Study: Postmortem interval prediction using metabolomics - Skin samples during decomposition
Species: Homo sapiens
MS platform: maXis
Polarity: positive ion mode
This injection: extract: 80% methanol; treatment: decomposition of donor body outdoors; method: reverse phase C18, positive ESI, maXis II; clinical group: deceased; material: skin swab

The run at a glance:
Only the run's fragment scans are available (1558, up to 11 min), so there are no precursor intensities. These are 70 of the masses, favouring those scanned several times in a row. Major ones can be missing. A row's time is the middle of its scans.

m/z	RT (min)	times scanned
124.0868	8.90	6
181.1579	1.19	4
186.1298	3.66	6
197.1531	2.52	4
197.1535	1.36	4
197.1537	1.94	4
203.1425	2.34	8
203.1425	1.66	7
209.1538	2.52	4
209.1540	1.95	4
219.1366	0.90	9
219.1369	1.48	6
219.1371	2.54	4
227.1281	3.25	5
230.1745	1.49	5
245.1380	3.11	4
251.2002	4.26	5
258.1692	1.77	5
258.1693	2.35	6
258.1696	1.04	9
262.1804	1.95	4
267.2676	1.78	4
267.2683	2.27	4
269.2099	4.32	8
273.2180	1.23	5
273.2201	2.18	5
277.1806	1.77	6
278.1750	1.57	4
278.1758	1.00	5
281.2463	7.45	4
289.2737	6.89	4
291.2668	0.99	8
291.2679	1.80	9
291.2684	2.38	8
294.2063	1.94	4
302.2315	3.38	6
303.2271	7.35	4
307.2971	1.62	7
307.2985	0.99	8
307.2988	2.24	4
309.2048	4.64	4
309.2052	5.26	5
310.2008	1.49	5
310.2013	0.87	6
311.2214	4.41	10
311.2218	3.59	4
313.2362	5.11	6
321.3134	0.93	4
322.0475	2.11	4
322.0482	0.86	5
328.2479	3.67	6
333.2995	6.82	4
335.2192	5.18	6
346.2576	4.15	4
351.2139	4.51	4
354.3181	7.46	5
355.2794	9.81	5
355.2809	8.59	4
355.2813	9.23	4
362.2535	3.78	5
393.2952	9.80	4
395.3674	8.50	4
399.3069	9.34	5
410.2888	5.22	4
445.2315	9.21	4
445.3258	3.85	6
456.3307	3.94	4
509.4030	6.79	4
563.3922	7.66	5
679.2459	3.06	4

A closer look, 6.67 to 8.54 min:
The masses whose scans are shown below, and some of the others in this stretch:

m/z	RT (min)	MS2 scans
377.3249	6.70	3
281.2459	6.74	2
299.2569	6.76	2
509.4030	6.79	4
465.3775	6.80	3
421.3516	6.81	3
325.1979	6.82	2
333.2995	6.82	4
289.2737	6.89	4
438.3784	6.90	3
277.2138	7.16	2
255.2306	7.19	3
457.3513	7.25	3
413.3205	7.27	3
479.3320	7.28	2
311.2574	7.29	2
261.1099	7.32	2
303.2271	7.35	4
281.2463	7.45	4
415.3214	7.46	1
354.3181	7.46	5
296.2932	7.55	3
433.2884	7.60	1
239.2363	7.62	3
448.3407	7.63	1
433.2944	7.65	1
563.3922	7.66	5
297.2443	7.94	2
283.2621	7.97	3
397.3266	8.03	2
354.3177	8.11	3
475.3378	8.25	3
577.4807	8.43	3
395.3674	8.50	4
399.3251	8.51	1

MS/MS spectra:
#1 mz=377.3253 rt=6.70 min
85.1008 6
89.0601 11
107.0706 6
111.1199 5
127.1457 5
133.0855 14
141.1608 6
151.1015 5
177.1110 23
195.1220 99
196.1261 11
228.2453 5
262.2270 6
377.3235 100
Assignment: C21H45O5+; most likely C21H44O5 as [M+H]+. No structure assigned. Likely class: Organooxygen compounds.
Fragment ions:
  85.1008 C6H13+
  107.0706 C4H11O3+
  195.1220 C8H19O5+ (loss of C13H26)
  377.3235 C21H45O5+ (precursor)
Structure candidates for C21H44O5 [M+H]+, most likely first:
  2-[2-[2-(2-tridecoxyethoxy)ethoxy]ethoxy]ethanol, CCCCCCCCCCCCCOCCOCCOCCOCCO, p=38%
  2-[2-[2-(2-tridecan-6-yloxyethoxy)ethoxy]ethoxy]ethanol, CCCCCCCC(CCCCC)OCCOCCOCCOCCO, p=7%
  2-[2-[2-(2-tridecan-7-yloxyethoxy)ethoxy]ethoxy]ethanol, CCCCCCC(CCCCCC)OCCOCCOCCOCCO, p=6%
  2-[2-[2-(2-tridecan-5-yloxyethoxy)ethoxy]ethoxy]ethanol, CCCCCCCCC(CCCC)OCCOCCOCCOCCO, p=6%
  1-[2-[2-[2-(2-pentoxyethoxy)ethoxy]ethoxy]ethoxy]octane, CCCCCCCCOCCOCCOCCOCCOCCCCC, p=4%
  other, p=39%

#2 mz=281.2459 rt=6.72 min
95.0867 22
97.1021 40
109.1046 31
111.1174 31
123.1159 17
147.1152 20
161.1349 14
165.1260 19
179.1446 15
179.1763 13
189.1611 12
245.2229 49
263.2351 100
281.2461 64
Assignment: The ion is C18H33O2+. Likely class: Fatty Acyls.
Fragment ions:
  95.0867 C7H11+ (loss of C11H22O2)
  97.1021 C7H13+ (loss of C11H20O2)
  111.1174 C8H15+ (loss of C10H18O2)
  123.1159 C9H15+ (loss of C9H18O2)
  147.1152 C11H15+
  165.1260 C11H17O+ (loss of C7H16O)
  179.1446 C12H19O+ (loss of C6H14O)
  263.2351 C18H31O+ (loss of H2O)
  281.2461 C18H33O2+ (precursor)

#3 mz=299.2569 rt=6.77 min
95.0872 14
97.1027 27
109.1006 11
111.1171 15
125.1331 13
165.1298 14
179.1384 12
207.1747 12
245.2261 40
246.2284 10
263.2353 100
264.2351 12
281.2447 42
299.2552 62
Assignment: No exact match. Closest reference: FA 18:2 ([M+H]+ 281.2475), shifted by +18.0106 (+H2O). That gives C18H35O3+. The scaffold is a hypothesis.
Fragment ions:
  95.0872 C7H11+
  97.1027 C7H13+
  109.1006 C8H13+ (loss of C10H22O3)
  111.1171 C8H15+ (loss of C10H20O3)
  125.1331 C9H17+ (loss of C9H18O3)
  245.2261 C18H29+ (loss of 3 H2O)
  263.2353 C18H31O+ (loss of 2 H2O)
  281.2447 C18H33O2+ (loss of H2O)
  299.2552 C18H35O3+ (precursor)

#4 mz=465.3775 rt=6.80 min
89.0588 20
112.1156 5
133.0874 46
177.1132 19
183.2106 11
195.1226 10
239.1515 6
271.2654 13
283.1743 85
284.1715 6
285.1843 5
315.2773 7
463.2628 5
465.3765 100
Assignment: C25H53O7+; most likely C25H52O7 as [M+H]+. No structure assigned. Likely class: Organooxygen compounds.
Fragment ions:
  183.2106 C13H27+
  195.1226 C8H19O5+
  239.1515 C10H23O6+
  271.2654 C17H35O2+ (loss of C8H18O5)
  283.1743 C12H27O7+ (loss of C13H26)
  465.3765 C25H53O7+ (precursor)
Structure candidates for C25H52O7 [M+H]+, most likely first:
  CCCCCCCCCCCCCOCCOCCOCCOCCOCCOCCO, p=21%
  CC(C)CCCCCCCCCCOCCOCCOCCOCCOCCOCCO, p=12%
  other, p=67%

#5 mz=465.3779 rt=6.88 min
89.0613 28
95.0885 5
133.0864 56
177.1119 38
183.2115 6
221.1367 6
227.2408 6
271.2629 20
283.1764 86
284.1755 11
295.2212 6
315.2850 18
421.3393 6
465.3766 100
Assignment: C25H53O7+; most likely C25H52O7 as [M+H]+. No structure assigned.
Fragment ions:
  183.2115 C13H27+
  271.2629 C17H35O2+ (loss of C8H18O5)
  283.1764 C12H27O7+ (loss of C13H26)
  465.3766 C25H53O7+ (precursor)
Structure candidates for C25H52O7 [M+H]+, most likely first:
  CCCCCCCCCCCCCOCCOCCOCCOCCOCCOCCO, p=34%
  CC(C)CCCCCCCCCCOCCOCCOCCOCCOCCOCCO, p=13%
  other, p=53%

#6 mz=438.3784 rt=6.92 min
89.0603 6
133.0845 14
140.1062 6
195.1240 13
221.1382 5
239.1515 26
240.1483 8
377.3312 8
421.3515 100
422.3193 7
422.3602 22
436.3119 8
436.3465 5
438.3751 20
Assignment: C23H52NO6+; most likely C23H48O6 as [M+NH4]+. No structure assigned. Likely class: Organooxygen compounds.
Fragment ions:
  195.1240 C8H19O5+
  421.3515 C23H49O6+ (loss of NH3)
  438.3751 C23H52NO6+ (precursor)
Structure candidates for C23H48O6 [M+NH4]+, most likely first:
  2-[2-[2-[2-(2-tridecoxyethoxy)ethoxy]ethoxy]ethoxy]ethanol, CCCCCCCCCCCCCOCCOCCOCCOCCOCCO, p=37%
  CCCCCCCCCCC(C)COCCOCCOCCOCCOCCO (in silico), p=3%
  other, p=60%

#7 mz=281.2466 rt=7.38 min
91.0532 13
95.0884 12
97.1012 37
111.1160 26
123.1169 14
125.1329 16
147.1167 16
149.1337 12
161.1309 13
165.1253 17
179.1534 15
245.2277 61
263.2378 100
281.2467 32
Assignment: The ion is C18H33O2+. Likely class: Fatty Acyls.
Fragment ions:
  91.0532 C7H7+
  97.1012 C7H13+ (loss of C11H20O2)
  111.1160 C8H15+ (loss of C10H18O2)
  123.1169 C9H15+ (loss of C9H18O2)
  125.1329 C9H17+ (loss of C9H16O2)
  147.1167 C11H15+
  149.1337 C11H17+ (loss of C7H16O2)
  245.2277 C18H29+ (loss of 2 H2O)
  263.2378 C18H31O+ (loss of H2O)
  281.2467 C18H33O2+ (precursor)

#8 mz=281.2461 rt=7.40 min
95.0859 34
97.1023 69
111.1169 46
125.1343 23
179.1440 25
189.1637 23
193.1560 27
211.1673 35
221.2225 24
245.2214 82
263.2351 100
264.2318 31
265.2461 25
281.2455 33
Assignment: The ion is C18H33O2+. Likely class: Fatty Acyls.
Fragment ions:
  95.0859 C7H11+ (loss of C11H22O2)
  97.1023 C7H13+ (loss of C11H20O2)
  111.1169 C8H15+ (loss of C10H18O2)
  125.1343 C9H17+ (loss of C9H16O2)
  179.1440 C12H19O+ (loss of C6H14O)
  211.1673 C13H23O2+ (loss of C5H10)
  263.2351 C18H31O+ (loss of H2O)
  281.2455 C18H33O2+ (precursor)

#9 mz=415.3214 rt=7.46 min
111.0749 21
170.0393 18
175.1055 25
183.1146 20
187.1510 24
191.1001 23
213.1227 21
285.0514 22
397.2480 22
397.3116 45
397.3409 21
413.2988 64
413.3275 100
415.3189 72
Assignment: Tentative composition C27H43O3+. This scan alone may not settle the call. Some main peaks are unassigned, so the spectrum may be mixed.

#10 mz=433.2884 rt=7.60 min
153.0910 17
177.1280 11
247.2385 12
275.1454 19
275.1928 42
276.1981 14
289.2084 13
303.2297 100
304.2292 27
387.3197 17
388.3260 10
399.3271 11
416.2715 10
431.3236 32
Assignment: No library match. Formula: undetermined.

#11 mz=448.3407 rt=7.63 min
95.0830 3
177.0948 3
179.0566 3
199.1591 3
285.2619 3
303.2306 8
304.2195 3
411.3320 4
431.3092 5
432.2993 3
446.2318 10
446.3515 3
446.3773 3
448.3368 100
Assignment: Tentative composition C25H47NNaO4+. Another ion of the same compound would help confirm this.

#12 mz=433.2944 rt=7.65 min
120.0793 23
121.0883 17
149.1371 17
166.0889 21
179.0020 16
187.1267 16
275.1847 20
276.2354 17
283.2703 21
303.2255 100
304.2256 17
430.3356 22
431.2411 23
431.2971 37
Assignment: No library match. Formula: undetermined.

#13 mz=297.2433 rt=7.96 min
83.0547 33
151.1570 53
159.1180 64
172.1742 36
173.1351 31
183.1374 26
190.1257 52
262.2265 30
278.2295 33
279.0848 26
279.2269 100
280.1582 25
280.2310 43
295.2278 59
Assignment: Tentative composition C18H33O3+. This scan alone may not settle the call. Some main peaks are unassigned, so the spectrum may be mixed.

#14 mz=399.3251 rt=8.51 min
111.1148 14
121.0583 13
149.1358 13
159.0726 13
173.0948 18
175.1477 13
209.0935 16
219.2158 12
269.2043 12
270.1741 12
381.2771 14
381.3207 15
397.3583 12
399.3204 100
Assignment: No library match. Formula: undetermined.

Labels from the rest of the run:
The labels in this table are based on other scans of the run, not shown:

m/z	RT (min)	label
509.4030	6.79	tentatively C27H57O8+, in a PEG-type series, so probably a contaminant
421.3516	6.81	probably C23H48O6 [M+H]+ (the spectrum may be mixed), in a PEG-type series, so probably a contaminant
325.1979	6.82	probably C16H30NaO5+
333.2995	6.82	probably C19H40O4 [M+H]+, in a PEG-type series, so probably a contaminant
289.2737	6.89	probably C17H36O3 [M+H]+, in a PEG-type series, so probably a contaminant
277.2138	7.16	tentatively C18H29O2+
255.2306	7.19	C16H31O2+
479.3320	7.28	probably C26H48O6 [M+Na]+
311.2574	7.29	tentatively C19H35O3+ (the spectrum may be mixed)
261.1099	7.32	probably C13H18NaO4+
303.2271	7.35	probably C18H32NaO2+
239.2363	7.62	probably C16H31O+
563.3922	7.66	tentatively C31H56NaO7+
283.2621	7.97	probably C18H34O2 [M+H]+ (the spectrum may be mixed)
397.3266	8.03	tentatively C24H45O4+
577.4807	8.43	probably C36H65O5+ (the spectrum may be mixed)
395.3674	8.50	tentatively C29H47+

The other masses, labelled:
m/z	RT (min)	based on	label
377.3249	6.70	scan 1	probably C21H44O5 [M+H]+, in a PEG-type series, so probably a contaminant
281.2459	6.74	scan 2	C18H33O2+
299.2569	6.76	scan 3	C18H35O3+
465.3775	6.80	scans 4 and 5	probably C25H52O7 [M+H]+, in a PEG-type series, so probably a contaminant
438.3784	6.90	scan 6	probably C23H48O6 [M+NH4]+, in a PEG-type series, so probably a contaminant
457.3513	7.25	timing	probably [M+H]+ of the molecule that gives 479.3320 (C26H48O6)
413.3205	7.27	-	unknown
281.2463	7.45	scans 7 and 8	C18H33O2+
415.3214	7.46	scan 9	tentatively C27H43O3+ (the spectrum may be mixed)
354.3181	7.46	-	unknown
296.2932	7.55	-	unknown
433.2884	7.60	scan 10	unknown
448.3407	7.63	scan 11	tentatively C25H47NNaO4+
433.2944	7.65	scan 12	unknown
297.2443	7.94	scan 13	tentatively C18H33O3+ (the spectrum may be mixed)
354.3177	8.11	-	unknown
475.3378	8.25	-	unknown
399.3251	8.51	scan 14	unknown

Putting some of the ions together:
- At 7.28 min, 2 masses probably come from one molecule, C26H48O6: 479.3320 [M+Na]+ and 457.3513 [M+H]+.